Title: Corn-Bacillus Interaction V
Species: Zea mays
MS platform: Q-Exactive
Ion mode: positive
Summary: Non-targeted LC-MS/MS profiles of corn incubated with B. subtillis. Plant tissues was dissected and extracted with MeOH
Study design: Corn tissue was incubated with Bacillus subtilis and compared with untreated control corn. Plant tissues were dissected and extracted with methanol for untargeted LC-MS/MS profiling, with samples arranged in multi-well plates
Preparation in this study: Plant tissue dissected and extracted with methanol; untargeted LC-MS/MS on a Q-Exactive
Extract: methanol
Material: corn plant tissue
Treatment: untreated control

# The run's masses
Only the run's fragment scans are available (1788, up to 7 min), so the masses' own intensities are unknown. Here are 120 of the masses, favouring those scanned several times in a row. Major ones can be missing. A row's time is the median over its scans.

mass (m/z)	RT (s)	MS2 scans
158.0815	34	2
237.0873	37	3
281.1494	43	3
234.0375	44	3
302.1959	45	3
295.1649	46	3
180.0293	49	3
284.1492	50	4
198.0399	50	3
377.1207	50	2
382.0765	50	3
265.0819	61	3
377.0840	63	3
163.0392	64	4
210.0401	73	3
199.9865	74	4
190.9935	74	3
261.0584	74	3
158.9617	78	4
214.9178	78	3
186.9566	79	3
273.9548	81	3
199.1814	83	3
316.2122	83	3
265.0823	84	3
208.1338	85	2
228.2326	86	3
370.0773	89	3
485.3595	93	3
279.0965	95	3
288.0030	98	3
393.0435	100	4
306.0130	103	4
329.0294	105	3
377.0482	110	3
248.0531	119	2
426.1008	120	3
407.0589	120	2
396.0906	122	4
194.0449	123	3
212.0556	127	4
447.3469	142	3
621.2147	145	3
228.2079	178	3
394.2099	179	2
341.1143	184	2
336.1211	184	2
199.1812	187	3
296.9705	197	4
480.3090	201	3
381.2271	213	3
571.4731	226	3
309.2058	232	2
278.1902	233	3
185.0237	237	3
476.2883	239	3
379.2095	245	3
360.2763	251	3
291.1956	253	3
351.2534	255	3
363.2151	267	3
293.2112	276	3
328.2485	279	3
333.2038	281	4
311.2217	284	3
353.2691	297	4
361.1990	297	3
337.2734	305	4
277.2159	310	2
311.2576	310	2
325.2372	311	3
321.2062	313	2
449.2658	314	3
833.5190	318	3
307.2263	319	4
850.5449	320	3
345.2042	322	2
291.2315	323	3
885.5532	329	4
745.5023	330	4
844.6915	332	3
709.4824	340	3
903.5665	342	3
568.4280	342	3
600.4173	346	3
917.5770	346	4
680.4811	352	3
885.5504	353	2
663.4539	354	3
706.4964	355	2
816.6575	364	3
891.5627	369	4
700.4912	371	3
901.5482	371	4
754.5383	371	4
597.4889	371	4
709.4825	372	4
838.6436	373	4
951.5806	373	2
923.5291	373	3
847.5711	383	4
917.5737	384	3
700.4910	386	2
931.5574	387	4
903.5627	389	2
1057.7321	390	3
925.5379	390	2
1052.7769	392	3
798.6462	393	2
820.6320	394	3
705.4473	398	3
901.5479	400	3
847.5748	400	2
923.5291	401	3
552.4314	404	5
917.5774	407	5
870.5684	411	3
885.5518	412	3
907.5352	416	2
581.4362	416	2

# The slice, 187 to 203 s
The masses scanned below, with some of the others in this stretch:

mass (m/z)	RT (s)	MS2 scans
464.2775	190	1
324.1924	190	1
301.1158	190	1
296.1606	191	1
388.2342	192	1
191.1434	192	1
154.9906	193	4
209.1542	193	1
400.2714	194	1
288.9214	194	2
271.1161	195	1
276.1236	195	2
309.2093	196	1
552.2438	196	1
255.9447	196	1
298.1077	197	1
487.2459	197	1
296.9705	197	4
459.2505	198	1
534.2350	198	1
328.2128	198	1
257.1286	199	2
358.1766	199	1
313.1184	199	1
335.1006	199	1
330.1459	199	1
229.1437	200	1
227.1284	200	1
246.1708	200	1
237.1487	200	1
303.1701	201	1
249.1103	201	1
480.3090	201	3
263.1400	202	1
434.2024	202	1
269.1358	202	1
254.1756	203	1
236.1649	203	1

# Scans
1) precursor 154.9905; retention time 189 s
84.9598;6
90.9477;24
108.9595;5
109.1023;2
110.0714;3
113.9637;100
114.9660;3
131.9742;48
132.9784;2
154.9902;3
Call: Likely inorganic or metal-containing ion. Confidence 0.80.

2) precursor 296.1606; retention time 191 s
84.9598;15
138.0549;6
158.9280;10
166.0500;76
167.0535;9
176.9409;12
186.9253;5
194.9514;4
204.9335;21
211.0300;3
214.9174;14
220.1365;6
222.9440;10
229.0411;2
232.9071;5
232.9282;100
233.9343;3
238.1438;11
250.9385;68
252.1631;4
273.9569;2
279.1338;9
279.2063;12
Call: Likely inorganic or metal-containing ion. Confidence 0.80.

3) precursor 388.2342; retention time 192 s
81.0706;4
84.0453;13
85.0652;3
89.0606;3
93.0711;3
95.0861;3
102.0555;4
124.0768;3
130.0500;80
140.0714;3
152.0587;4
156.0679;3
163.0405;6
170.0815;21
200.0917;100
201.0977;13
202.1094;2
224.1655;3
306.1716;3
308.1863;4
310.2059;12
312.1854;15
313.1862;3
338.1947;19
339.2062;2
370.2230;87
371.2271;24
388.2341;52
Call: Best ion formula, uncertain: C19H34NO7+. This spectrum alone may not be enough to confirm it. Confidence 0.62.
Peak assignments:
  m/z 170.0815 C8H12NO3+
  m/z 200.0917 C9H14NO4+
  m/z 338.1947 C18H28NO5+
  m/z 370.2230 C19H32NO6+ (H2O lost)
  m/z 388.2341 C19H34NO7+ precursor

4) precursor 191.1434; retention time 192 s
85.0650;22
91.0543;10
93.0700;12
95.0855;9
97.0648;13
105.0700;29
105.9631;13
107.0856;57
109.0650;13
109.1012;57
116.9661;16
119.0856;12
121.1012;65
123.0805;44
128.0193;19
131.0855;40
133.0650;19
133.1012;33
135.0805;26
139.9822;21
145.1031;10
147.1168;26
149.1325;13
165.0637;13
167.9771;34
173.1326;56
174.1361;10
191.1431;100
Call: The ion is C13H19O+. Confidence 1.00.
Peak assignments:
  m/z 85.0650 C5H9O+
  m/z 91.0543 C7H7+
  m/z 93.0700 C7H9+ (C6H10O lost)
  m/z 95.0855 C7H11+ (C6H8O lost)
  m/z 97.0648 C6H9O+ (C7H10 lost)
  m/z 105.0700 C8H9+ (C5H10O lost)
  m/z 107.0856 C8H11+ (C5H8O lost)
  m/z 109.0650 C7H9O+ (C6H10 lost)
  m/z 109.1012 C8H13+ (C5H6O lost)
  m/z 119.0856 C9H11+ (C4H8O lost)
  m/z 121.1012 C9H13+ (C4H6O lost)
  m/z 123.0805 C8H11O+ (C5H8 lost)
  m/z 131.0855 C10H11+ (C3H8O lost)
  m/z 133.0650 C9H9O+ (C4H10 lost)
  m/z 133.1012 C10H13+ (C3H6O lost)
  m/z 135.0805 C9H11O+ (C4H8 lost)
  m/z 147.1168 C11H15+ (C2H4O lost)
  m/z 149.1325 C11H17+ (C2H2O lost)
  m/z 173.1326 C13H17+ (H2O lost)
  m/z 191.1431 C13H19O+ precursor
Structure candidates for C13H18O [M+H]+, most likely first:
  4-(2,6,6-trimethylcyclohex-2-en-1-ylidene)but-3-en-2-one, CC(=O)C=C=C1C(C)=CCCC1(C)C (0.32)
  4-[(E)-but-2-enylidene]-3,5,5-trimethylcyclohex-2-en-1-one, CC=CC=C1C(C)=CC(=O)CC1(C)C (0.07)
  something else (0.61)

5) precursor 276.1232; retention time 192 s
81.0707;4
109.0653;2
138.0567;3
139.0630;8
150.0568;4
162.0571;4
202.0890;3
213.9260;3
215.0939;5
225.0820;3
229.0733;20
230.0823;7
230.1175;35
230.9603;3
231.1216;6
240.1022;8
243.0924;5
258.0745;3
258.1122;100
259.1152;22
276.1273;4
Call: Ion C15H18NO4+, likely [M+H]+ of C15H17NO4; structure open. Confidence 0.95.
Peak assignments:
  m/z 229.0733 C13H11NO3+•
  m/z 230.0823 C13H12NO3+ (C2H6O lost)
  m/z 230.1175 C14H16NO2+ (CH2O2 lost)
  m/z 240.1022 C15H14NO2+ (2 H2O lost)
  m/z 258.1122 C15H16NO3+ (H2O lost)

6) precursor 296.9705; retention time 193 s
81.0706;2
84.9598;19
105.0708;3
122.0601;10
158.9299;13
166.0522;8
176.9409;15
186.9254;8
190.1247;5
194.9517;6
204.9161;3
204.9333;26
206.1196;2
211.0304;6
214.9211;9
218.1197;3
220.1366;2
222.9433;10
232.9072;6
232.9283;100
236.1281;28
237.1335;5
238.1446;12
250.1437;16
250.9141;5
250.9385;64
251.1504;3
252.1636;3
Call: Likely inorganic or metal-containing ion. Confidence 0.80.

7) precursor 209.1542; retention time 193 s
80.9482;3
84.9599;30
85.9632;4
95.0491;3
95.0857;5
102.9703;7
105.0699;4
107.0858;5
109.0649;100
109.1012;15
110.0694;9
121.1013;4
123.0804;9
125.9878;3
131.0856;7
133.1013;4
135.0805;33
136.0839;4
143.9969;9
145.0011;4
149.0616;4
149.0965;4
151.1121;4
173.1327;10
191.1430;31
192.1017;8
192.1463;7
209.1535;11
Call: Ion C13H21O2+, likely [M+H]+ of C13H20O2; structure open. Confidence 0.83.
Peak assignments:
  m/z 95.0857 C7H11+
  m/z 107.0858 C8H11+
  m/z 109.0649 C7H9O+
  m/z 109.1012 C8H13+
  m/z 123.0804 C8H11O+ (C5H10O lost)
  m/z 131.0856 C10H11+
  m/z 135.0805 C9H11O+ (C4H10O lost)
  m/z 151.1121 C10H15O+ (C3H6O lost)
  m/z 173.1327 C13H17+ (2 H2O lost)
  m/z 191.1430 C13H19O+ (H2O lost)
  m/z 209.1535 C13H21O2+ precursor

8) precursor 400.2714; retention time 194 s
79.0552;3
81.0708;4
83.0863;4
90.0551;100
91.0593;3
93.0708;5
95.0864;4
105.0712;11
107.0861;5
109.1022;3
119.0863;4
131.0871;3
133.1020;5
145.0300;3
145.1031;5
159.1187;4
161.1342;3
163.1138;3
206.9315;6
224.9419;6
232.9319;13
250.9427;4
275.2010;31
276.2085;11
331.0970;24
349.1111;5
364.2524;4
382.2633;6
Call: Best ion formula, uncertain: C21H38NO6+. A better scan would help confirm this. Confidence 0.69.
Peak assignments:
  m/z 83.0863 C6H11+
  m/z 90.0551 C3H8NO2+
  m/z 93.0708 C7H9+
  m/z 107.0861 C8H11+
  m/z 119.0863 C9H11+
  m/z 133.1020 C10H13+
  m/z 275.2010 C18H27O2+
  m/z 276.2085 C18H28O2+•

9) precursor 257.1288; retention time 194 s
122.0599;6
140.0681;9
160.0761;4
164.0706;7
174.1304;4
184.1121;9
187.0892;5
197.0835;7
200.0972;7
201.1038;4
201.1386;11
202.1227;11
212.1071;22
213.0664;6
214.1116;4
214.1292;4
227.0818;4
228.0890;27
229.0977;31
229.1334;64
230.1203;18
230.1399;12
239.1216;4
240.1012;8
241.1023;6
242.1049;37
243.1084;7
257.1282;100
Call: The ion is C15H17N2O2+. Confidence 1.00.
Peak assignments:
  m/z 122.0599 C7H8NO+
  m/z 160.0761 C10H10NO+ (C5H7NO lost)
  m/z 164.0706 C9H10NO2+ (C6H7N lost)
  m/z 184.1121 C13H14N+ (C2H3NO2 lost)
  m/z 197.0835 C13H11NO+•
  m/z 201.1386 C13H17N2+ (C2O2 lost)
  m/z 202.1227 C13H16NO+ (C2HNO lost)
  m/z 212.1071 C14H14NO+ (CH3NO lost)
  m/z 213.0664 C12H9N2O2+ (C3H8 lost)
  m/z 227.0818 C13H11N2O2+ (C2H6 lost)
  m/z 228.0890 C13H12N2O2+•
  m/z 229.0977 C13H13N2O2+ (C2H4 lost)
  m/z 229.1334 C14H17N2O+ (CO lost)
  m/z 240.1012 C15H14NO2+ (NH3 lost)
  m/z 242.1049 C14H14N2O2+•
  m/z 257.1282 C15H17N2O2+ precursor

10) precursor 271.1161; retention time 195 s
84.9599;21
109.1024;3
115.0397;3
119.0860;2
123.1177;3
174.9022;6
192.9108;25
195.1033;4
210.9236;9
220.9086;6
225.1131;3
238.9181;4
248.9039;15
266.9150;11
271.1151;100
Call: Likely inorganic or metal-containing ion. Confidence 0.80.

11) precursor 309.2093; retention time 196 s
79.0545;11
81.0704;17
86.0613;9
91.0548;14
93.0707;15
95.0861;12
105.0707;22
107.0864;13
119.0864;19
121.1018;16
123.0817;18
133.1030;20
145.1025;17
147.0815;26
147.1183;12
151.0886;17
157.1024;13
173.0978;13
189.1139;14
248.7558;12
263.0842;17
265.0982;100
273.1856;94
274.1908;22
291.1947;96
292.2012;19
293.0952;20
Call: Small ions: 121.1018 C9H13+, 119.0864 C9H11+, 107.0864 C8H11+, 105.0707 C8H9+, 95.0861 C7H11+, 93.0707 C7H9+, 91.0548 C7H7+, 81.0704 C6H9+, 79.0545 C6H7+. No formula scored well. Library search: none.

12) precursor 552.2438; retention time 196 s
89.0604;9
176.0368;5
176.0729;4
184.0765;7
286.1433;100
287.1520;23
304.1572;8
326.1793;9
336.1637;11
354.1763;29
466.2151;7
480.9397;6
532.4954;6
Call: Best ion formula, uncertain: C28H34N5O7+. A better scan would help confirm this. Confidence 0.53.
Peak assignments:
  m/z 184.0765 C12H10NO+
  m/z 286.1433 C17H20NO3+
  m/z 354.1763 C15H24N5O5+

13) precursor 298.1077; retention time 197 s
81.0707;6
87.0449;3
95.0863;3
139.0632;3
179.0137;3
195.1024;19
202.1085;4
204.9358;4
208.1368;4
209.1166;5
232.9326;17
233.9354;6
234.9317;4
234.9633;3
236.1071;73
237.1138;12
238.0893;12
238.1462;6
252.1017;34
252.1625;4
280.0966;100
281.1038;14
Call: Best ion formula, uncertain: C17H16NO4+. Confidence 0.57.
Peak assignments:
  m/z 81.0707 C6H9+
  m/z 236.1071 C16H14NO+ (CH2O3 lost)
  m/z 237.1138 C16H15NO+•
  m/z 252.1017 C16H14NO2+ (CH2O2 lost)
  m/z 280.0966 C17H14NO3+ (H2O lost)
  m/z 281.1038 C17H15NO3+•

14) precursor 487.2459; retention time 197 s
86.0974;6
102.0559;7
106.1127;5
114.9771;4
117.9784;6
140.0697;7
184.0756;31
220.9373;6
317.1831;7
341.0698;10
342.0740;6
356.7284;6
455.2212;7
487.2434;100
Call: Precursor loses CH4O to 455.2212. Small ions: 102.0559 C4H8NO2+, 86.0974 C5H12N+. No formula scored well. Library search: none.

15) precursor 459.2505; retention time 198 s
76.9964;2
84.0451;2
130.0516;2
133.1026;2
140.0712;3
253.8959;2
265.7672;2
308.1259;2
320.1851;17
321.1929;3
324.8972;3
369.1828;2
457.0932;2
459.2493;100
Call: Small ions: 140.0712 C7H10NO2+, 84.0451 C4H6NO+. No formula scored well. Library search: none.

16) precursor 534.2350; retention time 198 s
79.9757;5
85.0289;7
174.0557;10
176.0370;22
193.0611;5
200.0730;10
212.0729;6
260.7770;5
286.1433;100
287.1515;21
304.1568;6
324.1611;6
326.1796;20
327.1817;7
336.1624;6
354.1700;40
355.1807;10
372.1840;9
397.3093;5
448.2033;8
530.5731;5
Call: Best ion formula, uncertain: C28H32N5O6+. This ion alone may not settle the call. Confidence 0.70.
Peak assignments:
  m/z 85.0289 C4H5O2+
  m/z 174.0557 C10H8NO2+
  m/z 193.0611 C9H9N2O3+
  m/z 286.1433 C17H20NO3+
  m/z 287.1515 C15H19N4O2+
  m/z 304.1568 C18H18N5+
  m/z 324.1611 C20H22NO3+
  m/z 326.1796 C23H22N2+•
  m/z 355.1807 C24H23N2O+

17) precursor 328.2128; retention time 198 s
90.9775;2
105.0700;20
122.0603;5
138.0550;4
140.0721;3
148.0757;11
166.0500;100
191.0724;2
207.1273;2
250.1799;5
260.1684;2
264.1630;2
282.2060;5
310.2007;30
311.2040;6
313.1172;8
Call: The ion is C17H30NO5+. Confidence 0.99.
Peak assignments:
  m/z 105.0700 C8H9+
  m/z 122.0603 C7H8NO+
  m/z 148.0757 C9H10NO+
  m/z 166.0500 C8H8NO3+
  m/z 250.1799 C15H24NO2+ (C2H6O3 lost)
  m/z 282.2060 C16H28NO3+ (CH2O2 lost)
  m/z 310.2007 C17H28NO4+ (H2O lost)

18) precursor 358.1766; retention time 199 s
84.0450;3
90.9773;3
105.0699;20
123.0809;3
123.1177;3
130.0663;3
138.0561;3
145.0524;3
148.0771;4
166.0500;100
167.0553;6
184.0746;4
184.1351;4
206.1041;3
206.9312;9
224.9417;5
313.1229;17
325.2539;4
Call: Ion C19H24N3O4+, likely [M+H]+ of C19H23N3O4; structure open. Confidence 0.79.
Peak assignments:
  m/z 105.0699 C8H9+
  m/z 166.0500 C8H8NO3+

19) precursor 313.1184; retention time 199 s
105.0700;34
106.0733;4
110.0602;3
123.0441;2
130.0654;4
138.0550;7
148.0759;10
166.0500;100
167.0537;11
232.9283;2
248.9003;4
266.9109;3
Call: Ion C17H17N2O4+, likely [M+H]+ of C17H16N2O4; structure open. Confidence 0.90.
Peak assignments:
  m/z 105.0700 C8H9+
  m/z 138.0550 C7H8NO2+
  m/z 148.0759 C9H10NO+
  m/z 166.0500 C8H8NO3+
Structure candidates for C17H16N2O4 [M+H]+, most likely first:
  COc1ccc2c(c1)oc(=O)n2C(=O)NCCc1ccccc1 (in silico) (0.08)
  COc1ccc2oc(=O)n(C(=O)NCCc3ccccc3)c2c1 (in silico) (0.06)
  something else (0.86)

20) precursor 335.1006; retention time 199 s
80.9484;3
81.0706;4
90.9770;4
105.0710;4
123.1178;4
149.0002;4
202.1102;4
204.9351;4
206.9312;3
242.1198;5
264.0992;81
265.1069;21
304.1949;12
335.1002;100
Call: Appears at about the same time as scan 19, and together they fit one molecule, C17H16N2O4, as [M+H]+ there and [M+Na]+ here. The ion is then C17H16N2NaO4+.
Peak assignments:
  m/z 81.0706 C6H9+
  m/z 264.0992 C15H15NNaO2+ (C2HNO2 lost)
  m/z 265.1069 C15H16NNaO2+•
  m/z 335.1002 C17H16N2NaO4+ precursor

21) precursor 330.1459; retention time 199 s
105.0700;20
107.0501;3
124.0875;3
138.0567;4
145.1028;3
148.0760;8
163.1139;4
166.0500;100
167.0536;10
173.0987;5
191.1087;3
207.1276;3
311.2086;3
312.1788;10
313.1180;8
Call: Appears at about the same time as scan 19, and the two masses fit one molecule, C17H16N2O4, as [M+H]+ there and [M+NH4]+ here. So this ion is probably C17H20N3O4+.
Peak assignments:
  m/z 105.0700 C8H9+
  m/z 148.0760 C9H10NO+
  m/z 166.0500 C8H8NO3+
  m/z 313.1180 C17H17N2O4+ (NH3 lost)

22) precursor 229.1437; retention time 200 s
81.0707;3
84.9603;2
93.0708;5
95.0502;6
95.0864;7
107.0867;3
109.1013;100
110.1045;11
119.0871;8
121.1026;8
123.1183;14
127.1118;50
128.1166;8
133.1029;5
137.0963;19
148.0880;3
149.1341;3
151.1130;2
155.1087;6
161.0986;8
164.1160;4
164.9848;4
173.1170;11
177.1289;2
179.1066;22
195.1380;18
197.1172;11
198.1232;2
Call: Ion C12H21O4+, likely [M+H]+ of C12H20O4; structure open. Confidence 0.96. Class: Keto acids and derivatives.
Peak assignments:
  m/z 93.0708 C7H9+
  m/z 95.0502 C6H7O+
  m/z 95.0864 C7H11+
  m/z 109.1013 C8H13+
  m/z 127.1118 C8H15O+
  m/z 137.0963 C9H13O+ (C3H8O3 lost)
  m/z 173.1170 C9H17O3+ (C3H4O lost)
  m/z 179.1066 C11H15O2+
  m/z 197.1172 C11H17O3+ (CH4O lost)

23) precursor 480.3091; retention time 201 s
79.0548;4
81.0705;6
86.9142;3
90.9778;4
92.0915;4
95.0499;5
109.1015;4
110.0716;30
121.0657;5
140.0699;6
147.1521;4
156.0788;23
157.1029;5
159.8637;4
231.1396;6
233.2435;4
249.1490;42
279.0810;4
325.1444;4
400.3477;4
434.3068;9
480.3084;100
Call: Small ions: 121.0657 C8H9O+, 109.1015 C8H13+, 95.0499 C6H7O+, 81.0705 C6H9+, 79.0548 C6H7+. No formula scored well. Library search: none.

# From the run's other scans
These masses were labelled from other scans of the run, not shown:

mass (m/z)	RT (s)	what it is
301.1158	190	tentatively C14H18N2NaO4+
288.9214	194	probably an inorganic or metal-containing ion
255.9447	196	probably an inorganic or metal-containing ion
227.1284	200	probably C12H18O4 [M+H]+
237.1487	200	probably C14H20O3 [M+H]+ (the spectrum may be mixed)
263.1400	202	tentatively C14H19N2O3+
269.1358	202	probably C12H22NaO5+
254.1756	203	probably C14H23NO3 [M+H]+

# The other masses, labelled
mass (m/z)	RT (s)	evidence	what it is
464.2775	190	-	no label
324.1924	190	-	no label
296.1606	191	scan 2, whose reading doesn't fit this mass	no label
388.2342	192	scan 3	tentatively C19H34NO7+
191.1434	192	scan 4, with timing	probably [M+H-H2O]+ of the molecule that gives 209.1542 (C13H20O2)
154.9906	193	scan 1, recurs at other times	probably an inorganic or metal-containing ion (perhaps background, or a peak's tail)
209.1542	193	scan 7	probably C13H20O2 [M+H]+
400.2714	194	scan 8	tentatively C21H38NO6+
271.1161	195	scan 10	probably an inorganic or metal-containing ion
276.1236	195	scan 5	probably C15H17NO4 [M+H]+
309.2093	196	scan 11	no label
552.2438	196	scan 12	tentatively C28H34N5O7+
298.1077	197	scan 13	tentatively C17H16NO4+
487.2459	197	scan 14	no label
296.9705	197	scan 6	probably an inorganic or metal-containing ion
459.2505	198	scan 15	no label
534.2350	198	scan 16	tentatively C28H32N5O6+
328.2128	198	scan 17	C17H30NO5+
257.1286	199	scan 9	C15H17N2O2+
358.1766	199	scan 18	probably C19H23N3O4 [M+H]+
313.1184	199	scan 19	probably C17H16N2O4 [M+H]+
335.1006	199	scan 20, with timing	probably [M+Na]+ of the molecule that gives 313.1184 (C17H16N2O4)
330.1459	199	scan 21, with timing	probably [M+NH4]+ of the molecule that gives 313.1184 (C17H16N2O4)
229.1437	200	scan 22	probably C12H20O4 [M+H]+
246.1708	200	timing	probably [M+NH4]+ of the molecule that gives 229.1437 (C12H20O4)
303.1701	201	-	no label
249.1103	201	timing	probably [M+Na]+ of the molecule that gives 227.1284 (C12H18O4)
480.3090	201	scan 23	no label
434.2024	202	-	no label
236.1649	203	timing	probably [M+H-H2O]+ of the molecule that gives 254.1756 (C14H23NO3)

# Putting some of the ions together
- At 193 s, 2 masses probably come from one molecule, C13H20O2: 209.1542 [M+H]+ and 191.1434 [M+H-H2O]+.
- At 199 s, 3 masses probably come from one molecule, C17H16N2O4: 313.1184 [M+H]+, 335.1006 [M+Na]+ and 330.1459 [M+NH4]+.
- At 200 s, 2 masses probably come from one molecule, C12H20O4: 229.1437 [M+H]+ and 246.1708 [M+NH4]+.
- At 200 s, 2 masses probably come from one molecule, C12H18O4: 227.1284 [M+H]+ and 249.1103 [M+Na]+.
- At 203 s, 2 masses probably come from one molecule, C14H23NO3: 254.1756 [M+H]+ and 236.1649 [M+H-H2O]+.